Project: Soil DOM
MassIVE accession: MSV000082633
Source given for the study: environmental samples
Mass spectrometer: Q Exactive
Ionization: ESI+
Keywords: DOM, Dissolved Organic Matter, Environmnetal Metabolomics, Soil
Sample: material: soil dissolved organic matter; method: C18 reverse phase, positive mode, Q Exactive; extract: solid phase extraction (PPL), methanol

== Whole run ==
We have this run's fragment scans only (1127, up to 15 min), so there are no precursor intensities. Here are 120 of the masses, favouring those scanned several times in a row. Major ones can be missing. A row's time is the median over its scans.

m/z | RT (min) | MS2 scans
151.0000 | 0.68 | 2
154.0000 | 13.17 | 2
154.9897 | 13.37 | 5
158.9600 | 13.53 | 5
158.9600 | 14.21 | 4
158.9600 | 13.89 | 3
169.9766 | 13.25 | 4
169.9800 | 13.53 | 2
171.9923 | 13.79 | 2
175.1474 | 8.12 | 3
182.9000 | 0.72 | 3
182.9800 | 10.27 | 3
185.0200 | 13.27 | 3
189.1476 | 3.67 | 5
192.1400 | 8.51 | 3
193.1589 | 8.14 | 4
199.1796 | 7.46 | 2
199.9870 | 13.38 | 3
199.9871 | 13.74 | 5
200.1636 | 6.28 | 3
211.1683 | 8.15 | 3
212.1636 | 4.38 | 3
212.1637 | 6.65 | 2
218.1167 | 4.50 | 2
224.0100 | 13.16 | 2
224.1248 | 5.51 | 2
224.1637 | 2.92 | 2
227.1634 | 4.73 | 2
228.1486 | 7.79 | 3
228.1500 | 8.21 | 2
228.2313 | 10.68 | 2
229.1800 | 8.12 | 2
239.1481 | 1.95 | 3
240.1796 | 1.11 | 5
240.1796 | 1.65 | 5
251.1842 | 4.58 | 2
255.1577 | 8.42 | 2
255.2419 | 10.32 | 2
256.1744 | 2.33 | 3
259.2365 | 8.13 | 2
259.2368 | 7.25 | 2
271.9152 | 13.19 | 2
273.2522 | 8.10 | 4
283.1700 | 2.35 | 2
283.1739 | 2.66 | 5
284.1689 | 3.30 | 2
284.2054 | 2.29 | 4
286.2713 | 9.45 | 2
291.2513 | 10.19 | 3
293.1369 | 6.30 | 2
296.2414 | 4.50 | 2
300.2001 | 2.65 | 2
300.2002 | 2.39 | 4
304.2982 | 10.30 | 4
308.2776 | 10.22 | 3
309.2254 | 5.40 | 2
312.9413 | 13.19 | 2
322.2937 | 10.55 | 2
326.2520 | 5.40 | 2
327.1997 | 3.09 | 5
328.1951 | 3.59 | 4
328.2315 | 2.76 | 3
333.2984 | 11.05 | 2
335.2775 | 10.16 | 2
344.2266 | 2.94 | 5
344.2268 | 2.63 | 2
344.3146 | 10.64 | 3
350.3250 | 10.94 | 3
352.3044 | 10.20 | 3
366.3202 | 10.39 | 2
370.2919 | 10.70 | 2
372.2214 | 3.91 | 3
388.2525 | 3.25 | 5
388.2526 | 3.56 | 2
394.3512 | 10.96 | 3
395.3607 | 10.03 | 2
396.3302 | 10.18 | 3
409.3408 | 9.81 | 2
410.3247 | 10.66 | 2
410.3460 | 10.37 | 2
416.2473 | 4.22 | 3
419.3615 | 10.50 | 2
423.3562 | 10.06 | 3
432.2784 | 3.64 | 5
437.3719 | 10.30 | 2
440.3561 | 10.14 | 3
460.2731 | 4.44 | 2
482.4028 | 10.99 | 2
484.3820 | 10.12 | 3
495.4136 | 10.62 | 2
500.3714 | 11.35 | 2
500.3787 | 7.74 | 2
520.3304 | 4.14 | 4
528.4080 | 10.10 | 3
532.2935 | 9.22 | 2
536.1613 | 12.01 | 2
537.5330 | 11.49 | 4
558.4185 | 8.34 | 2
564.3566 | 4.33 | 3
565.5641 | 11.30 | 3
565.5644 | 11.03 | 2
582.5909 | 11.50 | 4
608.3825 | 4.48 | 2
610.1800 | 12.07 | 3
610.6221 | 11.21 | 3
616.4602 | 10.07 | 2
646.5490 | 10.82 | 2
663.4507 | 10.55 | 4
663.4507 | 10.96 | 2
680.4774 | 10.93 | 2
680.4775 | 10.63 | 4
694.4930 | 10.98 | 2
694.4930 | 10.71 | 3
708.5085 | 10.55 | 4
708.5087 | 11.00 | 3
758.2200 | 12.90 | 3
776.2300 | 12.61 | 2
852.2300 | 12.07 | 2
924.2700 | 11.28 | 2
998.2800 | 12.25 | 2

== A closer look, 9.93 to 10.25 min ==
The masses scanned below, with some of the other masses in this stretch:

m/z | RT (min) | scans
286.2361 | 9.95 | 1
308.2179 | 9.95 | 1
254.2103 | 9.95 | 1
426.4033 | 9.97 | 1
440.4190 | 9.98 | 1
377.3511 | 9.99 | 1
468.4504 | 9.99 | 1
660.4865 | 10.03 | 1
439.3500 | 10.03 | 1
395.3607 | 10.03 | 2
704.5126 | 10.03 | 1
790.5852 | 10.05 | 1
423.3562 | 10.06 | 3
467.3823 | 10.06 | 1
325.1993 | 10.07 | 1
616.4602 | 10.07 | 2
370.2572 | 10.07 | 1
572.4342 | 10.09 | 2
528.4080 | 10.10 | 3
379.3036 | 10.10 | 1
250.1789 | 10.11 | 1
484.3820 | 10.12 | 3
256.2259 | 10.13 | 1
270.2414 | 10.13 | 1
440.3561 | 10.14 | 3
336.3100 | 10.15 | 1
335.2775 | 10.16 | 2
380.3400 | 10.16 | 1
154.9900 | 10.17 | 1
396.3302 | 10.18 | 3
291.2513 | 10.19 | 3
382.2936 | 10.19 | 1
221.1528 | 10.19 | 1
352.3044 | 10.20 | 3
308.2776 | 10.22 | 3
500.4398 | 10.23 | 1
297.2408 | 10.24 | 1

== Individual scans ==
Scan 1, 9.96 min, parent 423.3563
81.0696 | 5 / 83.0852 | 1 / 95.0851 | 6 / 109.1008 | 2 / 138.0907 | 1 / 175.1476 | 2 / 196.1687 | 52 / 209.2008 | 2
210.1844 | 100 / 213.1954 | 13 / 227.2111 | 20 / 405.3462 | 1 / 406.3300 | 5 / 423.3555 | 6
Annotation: Ion formula C25H47N2O3+; adduct and structure open. (p = 0.95).
Assigned peaks:
  m/z 81.0696 C6H9+
  m/z 95.0851 C7H11+
  m/z 196.1687 C12H22NO+
  m/z 210.1844 C13H24NO+
  m/z 213.1954 C12H25N2O+
  m/z 227.2111 C13H27N2O+ (loss of C12H20O2)
  m/z 406.3300 C25H44NO3+ (loss of NH3)
  m/z 423.3555 C25H47N2O3+ precursor

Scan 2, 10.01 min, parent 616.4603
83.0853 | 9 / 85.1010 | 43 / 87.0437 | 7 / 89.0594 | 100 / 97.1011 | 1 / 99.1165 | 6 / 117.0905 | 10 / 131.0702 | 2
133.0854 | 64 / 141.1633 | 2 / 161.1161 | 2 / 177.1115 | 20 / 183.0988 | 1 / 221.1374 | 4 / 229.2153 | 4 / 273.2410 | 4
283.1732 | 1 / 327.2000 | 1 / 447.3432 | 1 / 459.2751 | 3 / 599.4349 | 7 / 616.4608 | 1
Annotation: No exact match. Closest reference: Polidocanol, CCCCCCCCCCCCOCCOCCOCCOCCOCCOCCOCCOCCOCCO ([M+NH4]+ 600.4681), shifted by +15.9949 (+O). (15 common, 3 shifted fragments) Formula C30H62O11, [M+NH4]+. Most simply an extra oxygen (hydroxylated or oxidized form), position undetermined. The formula is firmer than the structure.
Assigned peaks:
  m/z 83.0853 C6H11+
  m/z 85.1010 C6H13+
  m/z 87.0437 C4H7O2+
  m/z 89.0594 C4H9O2+
  m/z 97.1011 C7H13+
  m/z 99.1165 C7H15+
  m/z 117.0905 C6H13O2+
  m/z 131.0702 C6H11O3+
  m/z 133.0854 C6H13O3+
  m/z 161.1161 C8H17O3+
  m/z 177.1115 C8H17O4+
  m/z 221.1374 C10H21O5+
  m/z 229.2153 C14H29O2+
  m/z 273.2410 C16H33O3+
  m/z 283.1732 C12H27O7+
  m/z 327.2000 C14H31O8+
  m/z 599.4349 C30H63O11+ (loss of NH3)
  m/z 616.4608 C30H66NO11+ precursor

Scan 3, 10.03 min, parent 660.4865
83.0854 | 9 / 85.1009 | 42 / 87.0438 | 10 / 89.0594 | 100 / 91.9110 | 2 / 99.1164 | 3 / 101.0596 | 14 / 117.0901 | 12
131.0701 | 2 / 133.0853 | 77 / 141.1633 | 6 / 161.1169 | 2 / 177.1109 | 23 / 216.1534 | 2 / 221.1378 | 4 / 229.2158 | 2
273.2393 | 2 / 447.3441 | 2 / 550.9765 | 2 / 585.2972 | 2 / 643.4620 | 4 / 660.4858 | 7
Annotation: [M+NH4]+ of C32H66O12; a weak lead is CCCCCCCCCCOCCOCCOCCOCCOCCOCCOCCOCCOCCOCCOCCO or something close to it. (p = 0.59). Likely class: Organooxygen compounds.
Assigned peaks:
  m/z 83.0854 C6H11+
  m/z 85.1009 C6H13+
  m/z 87.0438 C4H7O2+
  m/z 89.0594 C4H9O2+
  m/z 101.0596 C5H9O2+
  m/z 117.0901 C6H13O2+
  m/z 133.0853 C6H13O3+
  m/z 141.1633 C10H21+
  m/z 177.1109 C8H17O4+
  m/z 660.4858 C32H70NO12+ precursor

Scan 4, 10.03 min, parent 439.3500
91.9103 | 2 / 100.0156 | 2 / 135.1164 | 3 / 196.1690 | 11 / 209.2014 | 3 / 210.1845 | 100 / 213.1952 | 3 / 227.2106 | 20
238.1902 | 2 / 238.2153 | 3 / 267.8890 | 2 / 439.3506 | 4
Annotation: Formula candidates: C25H47N2O4+, score 0.47. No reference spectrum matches.

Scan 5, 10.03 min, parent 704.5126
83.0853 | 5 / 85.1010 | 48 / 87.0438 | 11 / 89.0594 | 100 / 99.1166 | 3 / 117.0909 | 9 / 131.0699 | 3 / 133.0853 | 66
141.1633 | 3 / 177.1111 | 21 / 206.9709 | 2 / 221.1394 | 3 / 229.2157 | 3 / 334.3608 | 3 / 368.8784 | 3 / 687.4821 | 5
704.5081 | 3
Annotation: [M+NH4]+ of C34H70O13; a weak lead is CCCCCCCCCCOCCOCCOCCOCCOCCOCCOCCOCCOCCOCCOCCOCCO or something close to it. (p = 0.54). Likely class: Organooxygen compounds.
Assigned peaks:
  m/z 83.0853 C6H11+
  m/z 85.1010 C6H13+
  m/z 87.0438 C4H7O2+
  m/z 89.0594 C4H9O2+
  m/z 117.0909 C6H13O2+
  m/z 133.0853 C6H13O3+
  m/z 177.1111 C8H17O4+
  m/z 704.5081 C34H74NO13+ precursor

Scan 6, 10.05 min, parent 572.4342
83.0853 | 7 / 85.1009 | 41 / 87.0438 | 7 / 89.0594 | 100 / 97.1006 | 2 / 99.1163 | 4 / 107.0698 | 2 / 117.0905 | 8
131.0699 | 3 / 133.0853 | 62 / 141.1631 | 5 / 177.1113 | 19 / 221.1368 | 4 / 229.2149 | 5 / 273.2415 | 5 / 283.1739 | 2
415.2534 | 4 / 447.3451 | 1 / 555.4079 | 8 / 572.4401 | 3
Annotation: [M+NH4]+ of C28H58O10; a weak lead is CCCCCCCCCCOCCOCCOCCOCCOCCOCCOCCOCCOCCO or something close to it. (p = 0.52). Likely class: Organooxygen compounds.
Assigned peaks:
  m/z 83.0853 C6H11+
  m/z 85.1009 C6H13+
  m/z 87.0438 C4H7O2+
  m/z 89.0594 C4H9O2+
  m/z 99.1163 C7H15+
  m/z 117.0905 C6H13O2+
  m/z 133.0853 C6H13O3+
  m/z 141.1631 C10H21+
  m/z 177.1113 C8H17O4+
  m/z 229.2149 C14H29O2+
  m/z 273.2415 C16H33O3+
  m/z 415.2534 C18H39O10+ (loss of C10H23N)
  m/z 555.4079 C28H59O10+ (loss of NH3)
  m/z 572.4401 C28H62NO10+ precursor

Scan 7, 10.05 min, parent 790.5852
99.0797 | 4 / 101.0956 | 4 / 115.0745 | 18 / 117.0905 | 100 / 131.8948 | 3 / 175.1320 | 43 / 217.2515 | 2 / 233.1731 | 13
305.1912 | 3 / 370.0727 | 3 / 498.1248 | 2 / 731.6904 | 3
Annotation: [M+NH4]+ of C39H80O14, probably CC(O)COC(C)COC(C)COC(C)COC(C)COC(C)COC(C)COC(C)COC(C)COC(C)COC(C)COC(C)COC(C)CO. (p = 0.75). Likely class: Organooxygen compounds.
Assigned peaks:
  m/z 101.0956 C6H13O+
  m/z 115.0745 C6H11O2+
  m/z 117.0905 C6H13O2+
  m/z 175.1320 C9H19O3+
  m/z 233.1731 C12H25O4+
Candidates for C39H80O14 [M+NH4]+, with the chance of each:
  CC(O)COC(C)COC(C)COC(C)COC(C)COC(C)COC(C)COC(C)COC(C)COC(C)COC(C)COC(C)COC(C)CO 0.75
  none of these 0.25

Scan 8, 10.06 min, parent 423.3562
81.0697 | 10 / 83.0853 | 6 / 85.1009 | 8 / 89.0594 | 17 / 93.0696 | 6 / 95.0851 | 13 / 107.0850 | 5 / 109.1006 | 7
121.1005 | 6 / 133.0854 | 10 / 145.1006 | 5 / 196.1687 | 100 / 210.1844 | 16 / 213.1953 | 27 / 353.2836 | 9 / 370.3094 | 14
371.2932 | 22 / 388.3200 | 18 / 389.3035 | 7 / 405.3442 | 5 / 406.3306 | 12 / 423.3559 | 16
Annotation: Ion formula C25H47N2O3+; adduct and structure open. A better scan would help confirm this. (p = 0.93).
Assigned peaks:
  m/z 81.0697 C6H9+
  m/z 83.0853 C6H11+
  m/z 85.1009 C6H13+
  m/z 93.0696 C7H9+
  m/z 95.0851 C7H11+
  m/z 107.0850 C8H11+
  m/z 109.1006 C8H13+
  m/z 121.1005 C9H13+
  m/z 145.1006 C11H13+
  m/z 196.1687 C12H22NO+
  m/z 210.1844 C13H24NO+
  m/z 213.1953 C12H25N2O+
  m/z 370.3094 C25H40NO+ (loss of 2 H2O + NH3)
  m/z 388.3200 C25H42NO2+ (loss of H2O + NH3)
  m/z 406.3306 C25H44NO3+ (loss of NH3)
  m/z 423.3559 C25H47N2O3+ precursor

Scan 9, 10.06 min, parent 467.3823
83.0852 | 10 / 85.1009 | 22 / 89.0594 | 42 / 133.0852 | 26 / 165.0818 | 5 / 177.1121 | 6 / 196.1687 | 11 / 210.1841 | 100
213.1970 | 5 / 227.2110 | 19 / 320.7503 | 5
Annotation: Small ions: 133.0852 C6H13O3+, 89.0594 C4H9O2+, 85.1009 C6H13+, 83.0852 C6H11+. No formula scored well. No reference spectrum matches.

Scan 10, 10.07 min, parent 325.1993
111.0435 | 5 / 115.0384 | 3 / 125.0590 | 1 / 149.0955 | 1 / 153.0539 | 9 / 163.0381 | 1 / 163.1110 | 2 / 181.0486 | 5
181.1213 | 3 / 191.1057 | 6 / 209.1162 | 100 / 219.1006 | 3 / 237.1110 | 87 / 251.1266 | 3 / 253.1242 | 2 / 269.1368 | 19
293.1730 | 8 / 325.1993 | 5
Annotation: Ion C18H29O5+, likely [M+H]+ of C18H28O5; structure open. (p = 0.84).
Assigned peaks:
  m/z 111.0435 C6H7O2+
  m/z 153.0539 C8H9O3+ (loss of C10H20O2)
  m/z 181.0486 C9H9O4+ (loss of C9H20O)
  m/z 191.1057 C12H15O2+ (loss of C6H14O3)
  m/z 209.1162 C12H17O3+ (loss of C6H12O2)
  m/z 237.1110 C13H17O4+ (loss of C5H12O)
  m/z 269.1368 C14H21O5+ (loss of C4H8)
  m/z 293.1730 C17H25O4+ (loss of CH4O)
  m/z 325.1993 C18H29O5+ precursor

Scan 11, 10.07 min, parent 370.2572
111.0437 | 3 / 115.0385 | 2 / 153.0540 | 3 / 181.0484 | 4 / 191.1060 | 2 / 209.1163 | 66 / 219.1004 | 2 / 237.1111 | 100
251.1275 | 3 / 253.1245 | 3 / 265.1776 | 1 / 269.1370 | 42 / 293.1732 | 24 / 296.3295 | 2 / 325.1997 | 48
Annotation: Ion formula probably C20H36NO5+. (p = 0.60).
Assigned peaks:
  m/z 209.1163 C12H17O3+ (loss of C8H19NO2)
  m/z 269.1370 C14H21O5+ (loss of C6H15N)
  m/z 293.1732 C17H25O4+
  m/z 325.1997 C18H29O5+ (loss of C2H7N)

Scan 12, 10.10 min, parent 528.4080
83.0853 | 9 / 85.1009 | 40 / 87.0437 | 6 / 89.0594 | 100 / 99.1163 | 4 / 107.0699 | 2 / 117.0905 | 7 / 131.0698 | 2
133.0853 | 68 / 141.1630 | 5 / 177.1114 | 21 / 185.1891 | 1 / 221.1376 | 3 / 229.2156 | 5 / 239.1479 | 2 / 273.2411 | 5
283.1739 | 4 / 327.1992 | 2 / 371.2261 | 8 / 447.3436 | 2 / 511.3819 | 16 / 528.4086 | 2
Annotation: [M+NH4]+ of C26H54O9; a weak lead is CCCCCCCCCCOCCOCCOCCOCCOCCOCCOCCOCCO or something close to it. (p = 0.70). Likely class: Organooxygen compounds.
Assigned peaks:
  m/z 83.0853 C6H11+
  m/z 85.1009 C6H13+
  m/z 87.0437 C4H7O2+
  m/z 89.0594 C4H9O2+
  m/z 117.0905 C6H13O2+
  m/z 133.0853 C6H13O3+
  m/z 141.1630 C10H21+
  m/z 177.1114 C8H17O4+
  m/z 229.2156 C14H29O2+
  m/z 273.2411 C16H33O3+
  m/z 371.2261 C16H35O9+ (loss of C10H23N)
  m/z 511.3819 C26H55O9+ (loss of NH3)
  m/z 528.4086 C26H58NO9+ precursor

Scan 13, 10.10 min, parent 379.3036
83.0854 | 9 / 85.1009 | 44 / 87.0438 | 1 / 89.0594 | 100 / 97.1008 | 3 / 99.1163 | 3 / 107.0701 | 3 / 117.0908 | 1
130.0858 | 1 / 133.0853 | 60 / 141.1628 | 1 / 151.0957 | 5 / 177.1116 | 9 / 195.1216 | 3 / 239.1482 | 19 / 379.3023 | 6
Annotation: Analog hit: Laureth-5 | CCCCCCCCCCCCOCCOCCOCCOCCOCCO | [M+H]+ | delta -28.0313 | -C2H4. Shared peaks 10, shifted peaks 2. Ion C20H43O6+, neutral C20H42O6. Most simply C2H4 fewer (chain two carbons shorter), position undetermined. The link is tentative.
Assigned peaks:
  m/z 83.0854 C6H11+
  m/z 85.1009 C6H13+
  m/z 89.0594 C4H9O2+
  m/z 97.1008 C7H13+
  m/z 99.1163 C7H15+
  m/z 117.0908 C6H13O2+
  m/z 133.0853 C6H13O3+
  m/z 141.1628 C10H21+
  m/z 151.0957 C6H15O4+
  m/z 177.1116 C8H17O4+
  m/z 195.1216 C8H19O5+ (loss of C12H24O)
  m/z 239.1482 C10H23O6+ (loss of C10H20)
  m/z 379.3023 C20H43O6+ precursor

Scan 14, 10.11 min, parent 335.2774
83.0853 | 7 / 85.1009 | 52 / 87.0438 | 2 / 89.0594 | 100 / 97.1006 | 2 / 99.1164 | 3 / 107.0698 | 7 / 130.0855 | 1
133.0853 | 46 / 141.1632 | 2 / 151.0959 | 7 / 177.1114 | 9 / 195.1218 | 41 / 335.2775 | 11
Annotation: Ion formula C18H39O5+; adduct and structure open. (p = 1.00). Likely class: Organooxygen compounds.
Assigned peaks:
  m/z 83.0853 C6H11+
  m/z 85.1009 C6H13+
  m/z 107.0698 C4H11O3+
  m/z 151.0959 C6H15O4+ (loss of C12H24O)
  m/z 195.1218 C8H19O5+ (loss of C10H20)
  m/z 335.2775 C18H39O5+ precursor

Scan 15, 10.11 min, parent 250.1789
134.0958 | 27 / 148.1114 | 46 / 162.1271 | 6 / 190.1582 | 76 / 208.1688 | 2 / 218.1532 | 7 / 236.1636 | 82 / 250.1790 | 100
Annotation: Ion C15H24NO2+, likely [M+H]+ of C15H23NO2; structure open. (p = 0.94). Likely class: Pyridines and derivatives.
Assigned peaks:
  m/z 134.0958 C9H12N+ (loss of C6H12O2)
  m/z 148.1114 C10H14N+ (loss of C5H10O2)
  m/z 162.1271 C11H16N+ (loss of C4H8O2)
  m/z 190.1582 C13H20N+ (loss of C2H4O2)
  m/z 218.1532 C14H20NO+ (loss of CH4O)
  m/z 236.1636 C14H22NO2+ (loss of CH2)
  m/z 250.1790 C15H24NO2+ precursor

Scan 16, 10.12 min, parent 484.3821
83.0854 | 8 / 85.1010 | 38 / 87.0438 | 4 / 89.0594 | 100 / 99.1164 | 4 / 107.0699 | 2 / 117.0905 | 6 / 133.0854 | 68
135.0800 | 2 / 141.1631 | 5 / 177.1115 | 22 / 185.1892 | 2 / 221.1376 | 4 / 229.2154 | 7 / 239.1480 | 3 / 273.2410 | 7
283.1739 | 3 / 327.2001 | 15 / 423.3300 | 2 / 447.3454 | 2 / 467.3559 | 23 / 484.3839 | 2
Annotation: [M+NH4]+ of C24H50O8; a weak lead is CCCCCCCCCCOCCOCCOCCOCCOCCOCCOCCO or something close to it. (p = 0.66). Likely class: Organooxygen compounds.
Assigned peaks:
  m/z 83.0854 C6H11+
  m/z 85.1010 C6H13+
  m/z 89.0594 C4H9O2+
  m/z 99.1164 C7H15+
  m/z 117.0905 C6H13O2+
  m/z 133.0854 C6H13O3+
  m/z 141.1631 C10H21+
  m/z 177.1115 C8H17O4+
  m/z 229.2154 C14H29O2+
  m/z 327.2001 C14H31O8+ (loss of C10H23N)
  m/z 467.3559 C24H51O8+ (loss of NH3)
  m/z 484.3839 C24H54NO8+ precursor

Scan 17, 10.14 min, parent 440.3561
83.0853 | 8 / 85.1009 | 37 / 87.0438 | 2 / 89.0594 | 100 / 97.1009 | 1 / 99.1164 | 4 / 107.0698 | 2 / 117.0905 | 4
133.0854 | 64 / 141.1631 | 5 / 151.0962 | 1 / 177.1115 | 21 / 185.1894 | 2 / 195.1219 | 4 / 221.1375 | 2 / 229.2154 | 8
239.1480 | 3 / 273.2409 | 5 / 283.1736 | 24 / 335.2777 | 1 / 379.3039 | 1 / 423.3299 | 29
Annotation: Ion C22H50NO7+, likely [M+NH4]+ of C22H46O7; structure open. (p = 1.00). Likely class: Organooxygen compounds.
Assigned peaks:
  m/z 83.0853 C6H11+
  m/z 85.1009 C6H13+
  m/z 89.0594 C4H9O2+
  m/z 133.0854 C6H13O3+
  m/z 141.1631 C10H21+
  m/z 177.1115 C8H17O4+
  m/z 229.2154 C14H29O2+
  m/z 283.1736 C12H27O7+ (loss of C10H23N)
  m/z 423.3299 C22H47O7+ (loss of NH3)
Candidates for C22H46O7 [M+NH4]+, with the chance of each:
  CCCCCCCCCCOCCOCCOCCOCCOCCOCCO 0.45
  CC(C)CCCCCCCOCCOCCOCCOCCOCCOCCO 0.06
  none of these 0.49

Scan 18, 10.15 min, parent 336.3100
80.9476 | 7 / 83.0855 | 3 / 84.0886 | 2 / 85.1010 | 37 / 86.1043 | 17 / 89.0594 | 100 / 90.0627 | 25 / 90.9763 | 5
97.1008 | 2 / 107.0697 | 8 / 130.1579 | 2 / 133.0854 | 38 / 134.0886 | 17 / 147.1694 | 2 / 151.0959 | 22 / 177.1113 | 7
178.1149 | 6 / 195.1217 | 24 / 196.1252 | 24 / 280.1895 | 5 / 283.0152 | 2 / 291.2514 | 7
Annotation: Likely Triethylene Glycol Monododecyl Ether, CCCCCCCCCCCCOCCOCCOCCO or a close isomer (C18H38O4, [M+NH4]+). (p = 0.78).
Assigned peaks:
  m/z 85.1010 C6H13+
  m/z 107.0697 C4H11O3+
  m/z 151.0959 C6H15O4+ (loss of C12H27N)
  m/z 291.2514 C16H35O4+ (loss of C2H7N)
Candidates for C18H38O4 [M+NH4]+, with the chance of each:
  Triethylene Glycol Monododecyl Ether, CCCCCCCCCCCCOCCOCCOCCO 0.31
  none of these 0.69

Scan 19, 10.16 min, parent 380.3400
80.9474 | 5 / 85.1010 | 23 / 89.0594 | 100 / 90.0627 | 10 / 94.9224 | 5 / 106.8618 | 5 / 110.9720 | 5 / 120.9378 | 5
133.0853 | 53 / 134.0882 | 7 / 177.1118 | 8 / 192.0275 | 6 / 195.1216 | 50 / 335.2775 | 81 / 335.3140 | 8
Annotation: Small ions: 133.0853 C6H13O3+, 89.0594 C4H9O2+, 85.1010 C6H13+. No formula scored well. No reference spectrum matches.

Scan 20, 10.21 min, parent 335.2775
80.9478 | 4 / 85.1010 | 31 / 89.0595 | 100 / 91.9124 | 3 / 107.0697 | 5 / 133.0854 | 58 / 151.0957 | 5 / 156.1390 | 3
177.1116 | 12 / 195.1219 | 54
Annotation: Ion formula C18H39O5+; adduct and structure open. (p = 1.00). Likely class: Organooxygen compounds.
Assigned peaks:
  m/z 85.1010 C6H13+
  m/z 107.0697 C4H11O3+
  m/z 151.0957 C6H15O4+ (loss of C12H24O)
  m/z 195.1219 C8H19O5+ (loss of C10H20)

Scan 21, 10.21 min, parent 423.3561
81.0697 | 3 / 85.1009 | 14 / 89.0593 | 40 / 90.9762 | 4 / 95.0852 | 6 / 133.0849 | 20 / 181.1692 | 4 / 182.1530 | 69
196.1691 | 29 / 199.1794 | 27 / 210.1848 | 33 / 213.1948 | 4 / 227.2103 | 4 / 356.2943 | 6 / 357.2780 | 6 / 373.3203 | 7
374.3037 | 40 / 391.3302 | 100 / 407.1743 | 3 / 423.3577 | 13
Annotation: Ion formula C25H47N2O3+; adduct and structure open. (p = 0.94).
Assigned peaks:
  m/z 85.1009 C6H13+
  m/z 95.0852 C7H11+
  m/z 182.1530 C11H20NO+
  m/z 196.1691 C12H22NO+
  m/z 199.1794 C11H23N2O+
  m/z 210.1848 C13H24NO+
  m/z 356.2943 C24H38NO+
  m/z 373.3203 C24H41N2O+
  m/z 374.3037 C24H40NO2+
  m/z 391.3302 C24H43N2O2+ (loss of CH4O)
  m/z 423.3577 C25H47N2O3+ precursor

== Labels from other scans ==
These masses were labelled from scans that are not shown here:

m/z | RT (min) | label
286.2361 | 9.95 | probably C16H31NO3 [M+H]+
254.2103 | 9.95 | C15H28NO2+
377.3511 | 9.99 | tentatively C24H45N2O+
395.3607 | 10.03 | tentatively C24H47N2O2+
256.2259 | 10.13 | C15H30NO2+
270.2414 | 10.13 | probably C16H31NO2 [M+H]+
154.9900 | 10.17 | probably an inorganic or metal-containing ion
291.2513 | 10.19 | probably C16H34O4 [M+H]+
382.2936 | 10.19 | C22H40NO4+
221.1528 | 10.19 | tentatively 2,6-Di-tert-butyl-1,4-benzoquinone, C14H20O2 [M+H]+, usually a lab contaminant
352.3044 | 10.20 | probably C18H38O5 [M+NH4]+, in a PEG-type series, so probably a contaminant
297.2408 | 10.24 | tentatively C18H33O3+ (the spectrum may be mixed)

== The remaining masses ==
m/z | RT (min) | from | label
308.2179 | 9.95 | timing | probably [M+Na]+ of the molecule that gives 286.2361 (C16H31NO3)
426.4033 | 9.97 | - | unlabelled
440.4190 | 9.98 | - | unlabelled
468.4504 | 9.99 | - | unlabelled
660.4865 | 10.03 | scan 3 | tentatively CCCCCCCCCCOCCOCCOCCOCCOCCOCCOCCOCCOCCOCCOCCO or an isomer, C32H66O12 [M+NH4]+, usually a lab contaminant
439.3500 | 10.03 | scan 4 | unlabelled
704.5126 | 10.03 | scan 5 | tentatively CCCCCCCCCCOCCOCCOCCOCCOCCOCCOCCOCCOCCOCCOCCOCCO or an isomer, C34H70O13 [M+NH4]+, usually a lab contaminant
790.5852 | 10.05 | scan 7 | likely CC(O)COC(C)COC(C)COC(C)COC(C)COC(C)COC(C)COC(C)COC(C)COC(C)COC(C)COC(C)COC(C)CO, C39H80O14 [M+NH4]+, usually a lab contaminant
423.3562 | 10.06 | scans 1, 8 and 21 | C25H47N2O3+
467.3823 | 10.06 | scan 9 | unlabelled
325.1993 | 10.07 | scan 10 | probably C18H28O5 [M+H]+
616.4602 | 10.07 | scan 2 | probably C30H62O11 [M+NH4]+, in a PEG-type series, so probably a contaminant
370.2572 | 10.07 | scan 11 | tentatively C20H36NO5+
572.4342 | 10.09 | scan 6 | tentatively CCCCCCCCCCOCCOCCOCCOCCOCCOCCOCCOCCOCCO or an isomer, C28H58O10 [M+NH4]+, usually a lab contaminant
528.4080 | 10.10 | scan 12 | tentatively CCCCCCCCCCOCCOCCOCCOCCOCCOCCOCCOCCO or an isomer, C26H54O9 [M+NH4]+, usually a lab contaminant
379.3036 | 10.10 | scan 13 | probably C20H42O6 [M+H]+
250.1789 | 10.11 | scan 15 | probably C15H23NO2 [M+H]+
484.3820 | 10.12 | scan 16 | tentatively CCCCCCCCCCOCCOCCOCCOCCOCCOCCOCCO or an isomer, C24H50O8 [M+NH4]+, usually a lab contaminant
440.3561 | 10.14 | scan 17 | probably C22H46O7 [M+NH4]+, in a PEG-type series, so probably a contaminant
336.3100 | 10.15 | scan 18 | likely Triethylene Glycol Monododecyl Ether or an isomer, C18H38O4 [M+NH4]+, usually a lab contaminant
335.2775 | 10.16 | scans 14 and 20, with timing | probably [M+H]+ of the molecule that gives 352.3044 (C18H38O5), in a PEG-type series, so probably a contaminant
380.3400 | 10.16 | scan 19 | unlabelled
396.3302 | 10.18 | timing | probably [M+NH4]+ of the molecule that gives 379.3036 (C20H42O6)
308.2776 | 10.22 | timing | probably [M+NH4]+ of the molecule that gives 291.2513 (C16H34O4)
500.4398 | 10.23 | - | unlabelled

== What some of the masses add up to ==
- At 9.95 min, 2 masses probably come from one molecule, C16H31NO3: 286.2361 [M+H]+ and 308.2179 [M+Na]+.
- At 10.10 min, 2 masses probably come from one molecule, C20H42O6: 379.3036 [M+H]+ and 396.3302 [M+NH4]+.
- At 10.19 min, 2 masses probably come from one molecule, C16H34O4: 291.2513 [M+H]+ and 308.2776 [M+NH4]+.
- At 10.20 min, 2 masses probably come from one molecule, C18H38O5, in a PEG-type series, so probably a contaminant: 352.3044 [M+NH4]+ and 335.2775 [M+H]+.